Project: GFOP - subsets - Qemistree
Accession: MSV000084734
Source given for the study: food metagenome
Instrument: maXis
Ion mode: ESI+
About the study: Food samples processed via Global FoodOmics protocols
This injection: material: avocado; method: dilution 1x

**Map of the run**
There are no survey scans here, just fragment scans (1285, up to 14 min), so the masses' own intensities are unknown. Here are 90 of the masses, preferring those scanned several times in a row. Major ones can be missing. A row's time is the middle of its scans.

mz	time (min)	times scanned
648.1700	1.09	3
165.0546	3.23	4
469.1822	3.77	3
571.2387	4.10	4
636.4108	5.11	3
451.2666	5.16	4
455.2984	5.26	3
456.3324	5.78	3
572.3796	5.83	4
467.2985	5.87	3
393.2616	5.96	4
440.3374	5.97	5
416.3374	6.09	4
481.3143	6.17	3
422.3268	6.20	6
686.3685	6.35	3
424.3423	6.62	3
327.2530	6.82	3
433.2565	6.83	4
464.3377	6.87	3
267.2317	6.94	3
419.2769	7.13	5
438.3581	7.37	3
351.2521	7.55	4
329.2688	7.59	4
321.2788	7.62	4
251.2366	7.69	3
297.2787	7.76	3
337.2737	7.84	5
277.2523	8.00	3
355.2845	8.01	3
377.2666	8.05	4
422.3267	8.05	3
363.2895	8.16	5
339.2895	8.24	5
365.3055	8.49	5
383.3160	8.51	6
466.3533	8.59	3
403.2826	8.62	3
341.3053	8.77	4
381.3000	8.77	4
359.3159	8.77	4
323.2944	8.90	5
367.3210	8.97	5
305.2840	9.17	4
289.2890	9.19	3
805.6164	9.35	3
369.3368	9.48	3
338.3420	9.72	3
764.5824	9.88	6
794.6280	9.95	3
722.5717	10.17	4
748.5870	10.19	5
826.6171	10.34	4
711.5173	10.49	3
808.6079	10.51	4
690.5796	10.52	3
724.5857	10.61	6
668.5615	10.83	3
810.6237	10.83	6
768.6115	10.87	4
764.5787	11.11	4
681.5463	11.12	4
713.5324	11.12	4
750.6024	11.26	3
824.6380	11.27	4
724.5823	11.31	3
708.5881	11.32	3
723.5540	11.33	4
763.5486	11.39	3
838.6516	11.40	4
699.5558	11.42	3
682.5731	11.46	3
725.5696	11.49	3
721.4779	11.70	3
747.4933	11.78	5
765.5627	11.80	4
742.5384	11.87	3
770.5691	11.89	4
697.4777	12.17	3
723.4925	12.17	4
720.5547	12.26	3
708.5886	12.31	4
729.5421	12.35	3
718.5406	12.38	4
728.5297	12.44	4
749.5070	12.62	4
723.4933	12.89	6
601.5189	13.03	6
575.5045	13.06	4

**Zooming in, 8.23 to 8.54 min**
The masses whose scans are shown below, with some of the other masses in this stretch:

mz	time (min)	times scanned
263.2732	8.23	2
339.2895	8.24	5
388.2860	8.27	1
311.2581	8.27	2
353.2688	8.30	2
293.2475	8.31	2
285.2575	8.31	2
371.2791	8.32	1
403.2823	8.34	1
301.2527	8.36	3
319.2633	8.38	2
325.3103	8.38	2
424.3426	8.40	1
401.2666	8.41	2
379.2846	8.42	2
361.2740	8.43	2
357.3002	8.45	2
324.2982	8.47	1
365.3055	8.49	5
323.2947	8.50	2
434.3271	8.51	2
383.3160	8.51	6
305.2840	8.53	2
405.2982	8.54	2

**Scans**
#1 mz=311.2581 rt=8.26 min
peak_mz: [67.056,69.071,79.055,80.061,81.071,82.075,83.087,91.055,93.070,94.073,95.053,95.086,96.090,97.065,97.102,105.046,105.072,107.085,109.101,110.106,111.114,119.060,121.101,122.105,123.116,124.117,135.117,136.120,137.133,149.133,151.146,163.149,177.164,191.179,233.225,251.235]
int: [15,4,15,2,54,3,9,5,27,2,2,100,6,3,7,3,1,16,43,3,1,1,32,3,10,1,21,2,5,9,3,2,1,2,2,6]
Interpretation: Composition C19H35O3+; not identified further. Class: Fatty Acyls.
Peaks:
  79.055 C6H7+
  81.071 C6H9+
  91.055 C7H7+
  93.070 C7H9+
  95.086 C7H11+
  97.102 C7H13+
  107.085 C8H11+
  109.101 C8H13+
  123.116 C9H15+ (loss of C10H20O3)
  137.133 C10H17+ (loss of C9H18O3)
  149.133 C11H17+ (loss of C8H18O3)

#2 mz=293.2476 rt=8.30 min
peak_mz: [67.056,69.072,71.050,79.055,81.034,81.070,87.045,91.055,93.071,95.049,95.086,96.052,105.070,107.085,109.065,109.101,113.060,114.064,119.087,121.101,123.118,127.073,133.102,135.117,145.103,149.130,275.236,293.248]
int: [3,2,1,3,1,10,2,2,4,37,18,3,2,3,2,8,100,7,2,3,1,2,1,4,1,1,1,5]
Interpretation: Composition C19H33O2+; not identified further.
Peaks:
  81.070 C6H9+
  95.049 C6H7O+ (loss of C13H26O)
  95.086 C7H11+ (loss of C12H22O2)
  109.101 C8H13+ (loss of C11H20O2)
  113.060 C6H9O2+ (loss of C13H24)
  293.248 precursor

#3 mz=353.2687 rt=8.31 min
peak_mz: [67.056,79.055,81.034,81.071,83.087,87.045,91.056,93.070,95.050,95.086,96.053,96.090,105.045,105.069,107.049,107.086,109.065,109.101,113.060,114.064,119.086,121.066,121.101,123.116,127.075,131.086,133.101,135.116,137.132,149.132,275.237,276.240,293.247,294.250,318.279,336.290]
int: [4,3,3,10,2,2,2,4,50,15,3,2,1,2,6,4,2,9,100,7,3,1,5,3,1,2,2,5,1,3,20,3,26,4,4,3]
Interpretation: [M+H]+ of C21H36O4; a weak lead is Persenone C, CCC=CCCCCCCCCCC=CC(=O)CC(O)COC(C)=O or something close to it.
Peaks:
  81.071 C6H9+
  93.070 C7H9+
  95.050 C6H7O+
  95.086 C7H11+
  107.049 C7H7O+
  107.086 C8H11+
  109.101 C8H13+
  113.060 C6H9O2+
  275.237 C19H31O+ (loss of C2H6O3)
  293.247 C19H33O2+ (loss of C2H4O2)

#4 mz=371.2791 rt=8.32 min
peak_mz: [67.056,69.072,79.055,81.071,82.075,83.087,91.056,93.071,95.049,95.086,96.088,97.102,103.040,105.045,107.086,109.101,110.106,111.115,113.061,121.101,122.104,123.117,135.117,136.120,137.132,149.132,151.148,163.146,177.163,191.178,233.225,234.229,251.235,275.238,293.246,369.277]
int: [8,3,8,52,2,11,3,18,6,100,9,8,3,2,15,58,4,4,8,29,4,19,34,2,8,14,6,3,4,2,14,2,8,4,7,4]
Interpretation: Ion C21H39O5+, likely [M+H]+ of C21H38O5; structure open. Class: Fatty Acyls.
Peaks:
  79.055 C6H7+
  81.071 C6H9+
  93.071 C7H9+
  95.049 C6H7O+
  95.086 C7H11+
  97.102 C7H13+
  107.086 C8H11+
  109.101 C8H13+
  113.061 C6H9O2+
  123.117 C9H15+
  137.132 C10H17+
  149.132 C11H17+
  151.148 C11H19+

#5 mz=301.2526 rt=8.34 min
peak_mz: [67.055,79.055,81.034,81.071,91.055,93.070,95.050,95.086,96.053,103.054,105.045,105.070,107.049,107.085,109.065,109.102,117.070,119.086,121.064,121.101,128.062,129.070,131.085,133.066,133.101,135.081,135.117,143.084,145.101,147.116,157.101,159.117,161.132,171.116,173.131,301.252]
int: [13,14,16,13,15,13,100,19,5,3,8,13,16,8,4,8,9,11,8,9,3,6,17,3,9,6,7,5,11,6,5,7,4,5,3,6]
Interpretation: Composition C21H33O+; not identified further.
Peaks:
  67.055 C5H7+
  79.055 C6H7+
  81.034 C5H5O+
  81.071 C6H9+
  91.055 C7H7+
  93.070 C7H9+
  95.050 C6H7O+
  95.086 C7H11+
  105.070 C8H9+ (loss of C13H24O)
  107.049 C7H7O+ (loss of C14H26)
  107.085 C8H11+ (loss of C13H22O)
  109.102 C8H13+ (loss of C13H20O)
  117.070 C9H9+ (loss of C12H24O)
  119.086 C9H11+ (loss of C12H22O)
  121.064 C8H9O+ (loss of C13H24)
  129.070 C10H9+ (loss of C11H24O)
  131.085 C10H11+ (loss of C11H22O)
  133.101 C10H13+ (loss of C11H20O)
  135.081 C9H11O+ (loss of C12H22)
  145.101 C11H13+ (loss of C10H20O)
  147.116 C11H15+ (loss of C10H18O)
  157.101 C12H13+ (loss of C9H20O)
  159.117 C12H15+ (loss of C9H18O)
  301.252 precursor

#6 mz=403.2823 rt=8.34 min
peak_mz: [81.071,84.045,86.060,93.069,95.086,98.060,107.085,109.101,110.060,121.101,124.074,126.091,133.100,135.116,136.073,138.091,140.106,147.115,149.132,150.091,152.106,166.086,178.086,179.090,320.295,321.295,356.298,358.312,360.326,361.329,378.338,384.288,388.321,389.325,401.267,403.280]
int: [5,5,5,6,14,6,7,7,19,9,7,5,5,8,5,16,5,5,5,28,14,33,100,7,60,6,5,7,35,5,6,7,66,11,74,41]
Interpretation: Fragments with one fitting formula: 138.091 C8H12NO+, 110.060 C6H8NO+, 109.101 C8H13+, 107.085 C8H11+, 98.060 C5H8NO+, 95.086 C7H11+, 93.069 C7H9+, 86.060 C4H8NO+, 81.071 C6H9+.

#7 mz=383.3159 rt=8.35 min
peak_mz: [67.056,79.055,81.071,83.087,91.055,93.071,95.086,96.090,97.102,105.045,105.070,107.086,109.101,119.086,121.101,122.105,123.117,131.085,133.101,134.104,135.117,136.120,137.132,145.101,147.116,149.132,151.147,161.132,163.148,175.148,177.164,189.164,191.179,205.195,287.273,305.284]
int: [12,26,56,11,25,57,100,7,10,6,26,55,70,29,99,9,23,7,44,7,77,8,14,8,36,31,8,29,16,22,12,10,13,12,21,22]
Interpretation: Ion C23H43O4+, likely [M+H]+ of C23H42O4; structure open.
Peaks:
  79.055 C6H7+
  81.071 C6H9+
  83.087 C6H11+
  91.055 C7H7+
  93.071 C7H9+
  95.086 C7H11+
  97.102 C7H13+
  105.070 C8H9+
  107.086 C8H11+
  109.101 C8H13+
  119.086 C9H11+
  123.117 C9H15+
  131.085 C10H11+
  133.101 C10H13+
  137.132 C10H17+
  145.101 C11H13+
  147.116 C11H15+
  149.132 C11H17+
  151.147 C11H19+
  161.132 C12H17+
  163.148 C12H19+
  175.148 C13H19+
  177.164 C13H21+
  189.164 C14H21+
  191.179 C14H23+ (loss of C9H20O4)
  205.195 C15H25+ (loss of C8H18O4)
  287.273 C21H35+
  305.284 C21H37O+ (loss of C2H6O3)

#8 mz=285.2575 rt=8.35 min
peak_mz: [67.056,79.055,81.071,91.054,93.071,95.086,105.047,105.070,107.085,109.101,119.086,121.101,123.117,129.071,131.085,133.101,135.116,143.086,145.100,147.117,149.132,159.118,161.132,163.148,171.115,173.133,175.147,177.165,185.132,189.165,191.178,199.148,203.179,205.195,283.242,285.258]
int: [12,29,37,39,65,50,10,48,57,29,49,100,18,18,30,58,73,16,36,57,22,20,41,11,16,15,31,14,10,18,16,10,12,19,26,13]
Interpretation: Composition C21H33+; not identified further.
Peaks:
  79.055 C6H7+
  91.054 C7H7+ (loss of C14H26)
  93.071 C7H9+ (loss of C14H24)
  95.086 C7H11+ (loss of C14H22)
  105.070 C8H9+ (loss of C13H24)
  107.085 C8H11+ (loss of C13H22)
  109.101 C8H13+ (loss of C13H20)
  119.086 C9H11+ (loss of C12H22)
  123.117 C9H15+ (loss of C12H18)
  129.071 C10H9+ (loss of C11H24)
  131.085 C10H11+ (loss of C11H22)
  133.101 C10H13+ (loss of C11H20)
  143.086 C11H11+ (loss of C10H22)
  147.117 C11H15+ (loss of C10H18)
  161.132 C12H17+ (loss of C9H16)
  163.148 C12H19+ (loss of C9H14)
  173.133 C13H17+ (loss of C8H16)
  175.147 C13H19+ (loss of C8H14)
  185.132 C14H17+ (loss of C7H16)
  189.165 C14H21+ (loss of C7H12)
  199.148 C15H19+ (loss of C6H14)
  203.179 C15H23+ (loss of C6H10)
  205.195 C15H25+ (loss of C6H8)
  285.258 precursor

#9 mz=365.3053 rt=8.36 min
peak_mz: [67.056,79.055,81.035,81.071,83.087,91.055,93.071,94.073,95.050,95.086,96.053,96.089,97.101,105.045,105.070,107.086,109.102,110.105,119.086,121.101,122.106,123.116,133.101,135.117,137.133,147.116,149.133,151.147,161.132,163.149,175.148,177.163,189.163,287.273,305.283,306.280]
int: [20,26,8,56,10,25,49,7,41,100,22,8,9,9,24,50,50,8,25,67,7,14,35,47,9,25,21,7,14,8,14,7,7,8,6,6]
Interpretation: Elutes with scan 7, and together they fit one molecule, C23H42O4, as [M+H]+ there and [M+H-H2O]+ here. That would make the ion C23H41O3+.
Peaks:
  79.055 C6H7+
  81.035 C5H5O+
  81.071 C6H9+
  91.055 C7H7+
  93.071 C7H9+
  95.050 C6H7O+
  95.086 C7H11+
  97.101 C7H13+
  105.070 C8H9+
  107.086 C8H11+
  109.102 C8H13+
  119.086 C9H11+
  123.116 C9H15+
  133.101 C10H13+
  137.133 C10H17+
  149.133 C11H17+
  161.132 C12H17+
  163.149 C12H19+
  175.148 C13H19+ (loss of C10H22O3)
  177.163 C13H21+ (loss of C10H20O3)
  189.163 C14H21+ (loss of C9H20O3)
  287.273 C21H35+ (loss of C2H6O3)
  305.283 C21H37O+ (loss of C2H4O2)

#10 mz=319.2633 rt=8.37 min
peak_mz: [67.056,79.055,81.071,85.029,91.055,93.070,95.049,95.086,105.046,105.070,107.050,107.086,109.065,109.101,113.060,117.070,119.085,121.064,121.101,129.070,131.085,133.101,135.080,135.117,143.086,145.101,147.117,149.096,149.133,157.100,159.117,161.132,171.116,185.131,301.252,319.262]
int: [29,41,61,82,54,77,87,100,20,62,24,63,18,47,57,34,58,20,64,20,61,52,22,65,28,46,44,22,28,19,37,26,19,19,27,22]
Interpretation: Composition C21H35O2+; not identified further.
Structure candidates for C21H34O2 [M+H]+, most likely first:
  1-Hydroxy-2,5,12,15-heneicosatetraen-4-one, CCCCCC=CCC=CCCCCCC=CC(=O)C=CCO 0.26
  henicosa-12,15,18-triene-2,4-dione, CCC=CCC=CCC=CCCCCCCCC(=O)CC(C)=O 0.05
  something else 0.69
Peaks:
  79.055 C6H7+
  81.071 C6H9+
  85.029 C4H5O2+
  91.055 C7H7+
  93.070 C7H9+
  95.049 C6H7O+
  95.086 C7H11+
  105.070 C8H9+
  107.050 C7H7O+
  107.086 C8H11+
  109.065 C7H9O+
  109.101 C8H13+
  113.060 C6H9O2+
  117.070 C9H9+
  119.085 C9H11+
  121.064 C8H9O+ (loss of C13H26O)
  129.070 C10H9+
  131.085 C10H11+ (loss of C11H24O2)
  133.101 C10H13+ (loss of C11H22O2)
  135.080 C9H11O+ (loss of C12H24O)
  143.086 C11H11+
  145.101 C11H13+ (loss of C10H22O2)
  147.117 C11H15+ (loss of C10H20O2)
  149.096 C10H13O+ (loss of C11H22O)
  149.133 C11H17+ (loss of C10H18O2)
  159.117 C12H15+ (loss of C9H20O2)
  301.252 C21H33O+ (loss of H2O)
  319.262 precursor

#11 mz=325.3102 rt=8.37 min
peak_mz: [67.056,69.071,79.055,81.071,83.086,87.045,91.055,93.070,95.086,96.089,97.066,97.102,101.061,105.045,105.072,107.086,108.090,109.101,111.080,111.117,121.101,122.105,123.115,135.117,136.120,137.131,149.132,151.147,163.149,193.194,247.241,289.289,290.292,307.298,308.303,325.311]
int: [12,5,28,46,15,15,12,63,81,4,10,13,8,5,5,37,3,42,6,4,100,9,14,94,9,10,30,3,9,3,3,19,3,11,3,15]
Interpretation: Tentatively the lipid FA 21:1 (C21H40O2, [M+H]+).
Peaks:
  79.055 C6H7+
  81.071 C6H9+
  83.086 C6H11+
  87.045 C4H7O2+
  91.055 C7H7+
  93.070 C7H9+
  95.086 C7H11+
  97.066 C6H9O+
  97.102 C7H13+
  107.086 C8H11+
  109.101 C8H13+
  111.080 C7H11O+
  111.117 C8H15+
  163.149 C12H19+
  289.289 C21H37+ (loss of 2 H2O)
  325.311 precursor

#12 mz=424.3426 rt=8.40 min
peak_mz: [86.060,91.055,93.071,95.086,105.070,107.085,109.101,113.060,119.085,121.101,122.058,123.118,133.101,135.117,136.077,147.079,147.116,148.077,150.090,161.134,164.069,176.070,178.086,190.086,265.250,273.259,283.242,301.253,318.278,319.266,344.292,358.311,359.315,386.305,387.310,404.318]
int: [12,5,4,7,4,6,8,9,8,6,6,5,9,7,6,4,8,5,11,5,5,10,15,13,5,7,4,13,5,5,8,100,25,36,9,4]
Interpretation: Best ion formula, uncertain: C25H46NO4+.
Peaks:
  91.055 C7H7+
  95.086 C7H11+
  105.070 C8H9+
  107.085 C8H11+
  109.101 C8H13+
  113.060 C6H9O2+
  119.085 C9H11+
  123.118 C9H15+
  133.101 C10H13+
  147.116 C11H15+
  176.070 C10H10NO2+
  178.086 C10H12NO2+
  190.086 C11H12NO2+
  273.259 C20H33+ (loss of C5H13NO4)
  358.311 C24H40NO+

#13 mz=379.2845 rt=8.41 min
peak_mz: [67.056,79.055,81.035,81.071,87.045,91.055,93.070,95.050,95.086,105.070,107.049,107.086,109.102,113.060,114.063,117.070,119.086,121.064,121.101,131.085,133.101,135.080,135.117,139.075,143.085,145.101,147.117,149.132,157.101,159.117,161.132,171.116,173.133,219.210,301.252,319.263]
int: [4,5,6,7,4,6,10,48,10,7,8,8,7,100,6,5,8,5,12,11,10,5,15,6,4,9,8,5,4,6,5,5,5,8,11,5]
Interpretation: Best ion formula, uncertain: C23H39O4+.
Peaks:
  79.055 C6H7+
  81.035 C5H5O+
  81.071 C6H9+
  91.055 C7H7+
  93.070 C7H9+
  95.050 C6H7O+
  95.086 C7H11+
  105.070 C8H9+
  107.049 C7H7O+
  107.086 C8H11+
  109.102 C8H13+
  113.060 C6H9O2+
  117.070 C9H9+
  119.086 C9H11+
  121.064 C8H9O+
  131.085 C10H11+
  133.101 C10H13+
  135.080 C9H11O+
  139.075 C8H11O2+
  145.101 C11H13+
  147.117 C11H15+
  149.132 C11H17+
  159.117 C12H15+
  161.132 C12H17+
  171.116 C13H15+
  173.133 C13H17+
  219.210 C16H27+ (loss of C7H12O4)
  301.252 C21H33O+ (loss of C2H6O3)
  319.263 C21H35O2+ (loss of C2H4O2)

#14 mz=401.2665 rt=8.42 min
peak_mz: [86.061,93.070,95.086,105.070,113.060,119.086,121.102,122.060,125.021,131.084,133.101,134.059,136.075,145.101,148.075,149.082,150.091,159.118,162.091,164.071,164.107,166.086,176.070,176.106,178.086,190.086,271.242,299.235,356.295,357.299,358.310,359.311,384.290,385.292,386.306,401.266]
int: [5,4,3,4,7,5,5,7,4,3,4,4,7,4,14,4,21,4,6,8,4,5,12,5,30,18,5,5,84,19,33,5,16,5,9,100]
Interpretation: Best ion formula, uncertain: C23H38NaO4+. A better scan would help confirm this. Some main peaks are unassigned, so the spectrum may be mixed.

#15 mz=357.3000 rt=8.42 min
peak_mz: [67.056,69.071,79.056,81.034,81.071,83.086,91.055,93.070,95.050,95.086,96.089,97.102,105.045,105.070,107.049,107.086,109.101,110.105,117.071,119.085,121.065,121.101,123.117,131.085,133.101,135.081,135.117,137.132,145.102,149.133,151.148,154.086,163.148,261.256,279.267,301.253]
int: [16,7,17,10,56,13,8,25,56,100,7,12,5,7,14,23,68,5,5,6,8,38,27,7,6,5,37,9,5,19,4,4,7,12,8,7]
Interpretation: Composition C21H41O4+; not identified further.
Peaks:
  81.034 C5H5O+
  81.071 C6H9+
  83.086 C6H11+
  91.055 C7H7+
  93.070 C7H9+
  95.050 C6H7O+
  95.086 C7H11+
  97.102 C7H13+
  105.070 C8H9+
  107.049 C7H7O+
  107.086 C8H11+
  109.101 C8H13+
  117.071 C9H9+
  119.085 C9H11+
  121.065 C8H9O+
  123.117 C9H15+
  131.085 C10H11+
  133.101 C10H13+
  135.081 C9H11O+
  137.132 C10H17+
  149.133 C11H17+
  163.148 C12H19+

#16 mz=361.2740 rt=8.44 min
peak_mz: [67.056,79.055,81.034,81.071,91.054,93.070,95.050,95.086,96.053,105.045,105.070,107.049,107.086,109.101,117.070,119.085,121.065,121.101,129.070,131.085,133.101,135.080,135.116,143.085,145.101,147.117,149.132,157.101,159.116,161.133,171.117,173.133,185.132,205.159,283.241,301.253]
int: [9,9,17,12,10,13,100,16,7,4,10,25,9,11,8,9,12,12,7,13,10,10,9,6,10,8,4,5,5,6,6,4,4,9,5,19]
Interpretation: Composition C23H37O3+; not identified further.
Peaks:
  79.055 C6H7+
  81.034 C5H5O+
  81.071 C6H9+
  91.054 C7H7+
  93.070 C7H9+
  95.050 C6H7O+
  95.086 C7H11+
  105.070 C8H9+
  107.049 C7H7O+
  107.086 C8H11+
  109.101 C8H13+
  117.070 C9H9+
  119.085 C9H11+
  121.065 C8H9O+
  129.070 C10H9+
  131.085 C10H11+
  133.101 C10H13+
  135.080 C9H11O+
  143.085 C11H11+
  145.101 C11H13+
  147.117 C11H15+
  157.101 C12H13+
  159.116 C12H15+
  161.133 C12H17+
  171.117 C13H15+ (loss of C10H22O3)
  173.133 C13H17+ (loss of C10H20O3)
  185.132 C14H17+ (loss of C9H20O3)
  205.159 C14H21O+ (loss of C9H16O2)
  301.253 C21H33O+ (loss of C2H4O2)

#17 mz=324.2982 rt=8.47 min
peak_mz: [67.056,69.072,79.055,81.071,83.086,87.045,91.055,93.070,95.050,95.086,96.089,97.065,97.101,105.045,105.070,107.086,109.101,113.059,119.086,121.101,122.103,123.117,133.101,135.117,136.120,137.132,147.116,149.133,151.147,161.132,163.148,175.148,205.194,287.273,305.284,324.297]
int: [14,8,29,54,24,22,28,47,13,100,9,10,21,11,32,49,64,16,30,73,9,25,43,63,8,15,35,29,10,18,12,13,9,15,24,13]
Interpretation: Composition C21H39O2+; not identified further. The selected precursor is its M+1 isotope peak.

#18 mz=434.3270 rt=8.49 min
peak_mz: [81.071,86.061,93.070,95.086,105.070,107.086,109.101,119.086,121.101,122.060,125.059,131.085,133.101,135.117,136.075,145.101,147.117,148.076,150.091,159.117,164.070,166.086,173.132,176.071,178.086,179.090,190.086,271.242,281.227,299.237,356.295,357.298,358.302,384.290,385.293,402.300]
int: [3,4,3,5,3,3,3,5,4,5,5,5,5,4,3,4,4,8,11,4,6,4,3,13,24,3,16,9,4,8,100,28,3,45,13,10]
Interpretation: Ion C26H44NO4+, likely [M+H]+ of C26H43NO4; structure open.
Peaks:
  86.061 C4H8NO+
  95.086 C7H11+
  119.086 C9H11+
  122.060 C7H8NO+
  125.059 C7H9O2+
  131.085 C10H11+
  133.101 C10H13+
  145.101 C11H13+
  148.076 C9H10NO+
  150.091 C9H12NO+
  159.117 C12H15+
  164.070 C9H10NO2+
  176.071 C10H10NO2+
  178.086 C10H12NO2+
  190.086 C11H12NO2+
  271.242 C20H31+ (loss of C6H13NO4)
  299.237 C21H31O+ (loss of C5H13NO3)
  356.295 C24H38NO+ (loss of C2H6O3)
  384.290 C25H38NO2+
  402.300 C25H40NO3+ (loss of CH4O)

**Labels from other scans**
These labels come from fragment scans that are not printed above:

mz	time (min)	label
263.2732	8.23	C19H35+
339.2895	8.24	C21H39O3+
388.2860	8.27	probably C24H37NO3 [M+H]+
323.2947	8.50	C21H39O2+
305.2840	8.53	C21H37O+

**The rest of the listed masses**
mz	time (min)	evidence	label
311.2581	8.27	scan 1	C19H35O3+
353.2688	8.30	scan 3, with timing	tentatively Persenone C or an isomer, C21H36O4 [M+H]+, though it may just be [M+H-H2O]+ of the molecule that gives 371.2791 (C21H38O5)
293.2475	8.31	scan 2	C19H33O2+, in a PEG-type series, so probably a contaminant
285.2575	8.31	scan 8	C21H33+
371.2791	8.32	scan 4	probably C21H38O5 [M+H]+
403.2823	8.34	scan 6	not assigned
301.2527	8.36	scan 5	C21H33O+
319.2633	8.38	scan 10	C21H35O2+
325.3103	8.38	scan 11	tentatively FA 21:1, C21H40O2 [M+H]+
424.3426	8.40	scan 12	tentatively C25H46NO4+
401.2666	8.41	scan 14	tentatively C23H38NaO4+ (the spectrum may be mixed)
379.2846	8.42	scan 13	tentatively C23H39O4+
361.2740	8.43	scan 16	C23H37O3+
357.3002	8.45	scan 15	C21H41O4+
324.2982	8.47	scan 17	perhaps an isotope peak of C21H39O2+
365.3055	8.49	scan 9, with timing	probably [M+H-H2O]+ of the molecule that gives 383.3160 (C23H42O4)
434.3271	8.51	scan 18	probably C26H43NO4 [M+H]+
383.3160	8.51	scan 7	probably C23H42O4 [M+H]+
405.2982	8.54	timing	probably [M+Na]+ of the molecule that gives 383.3160 (C23H42O4)

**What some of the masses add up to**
- At 8.51 min, 3 masses probably come from one molecule, C23H42O4: 383.3160 [M+H]+, 405.2982 [M+Na]+ and 365.3055 [M+H-H2O]+.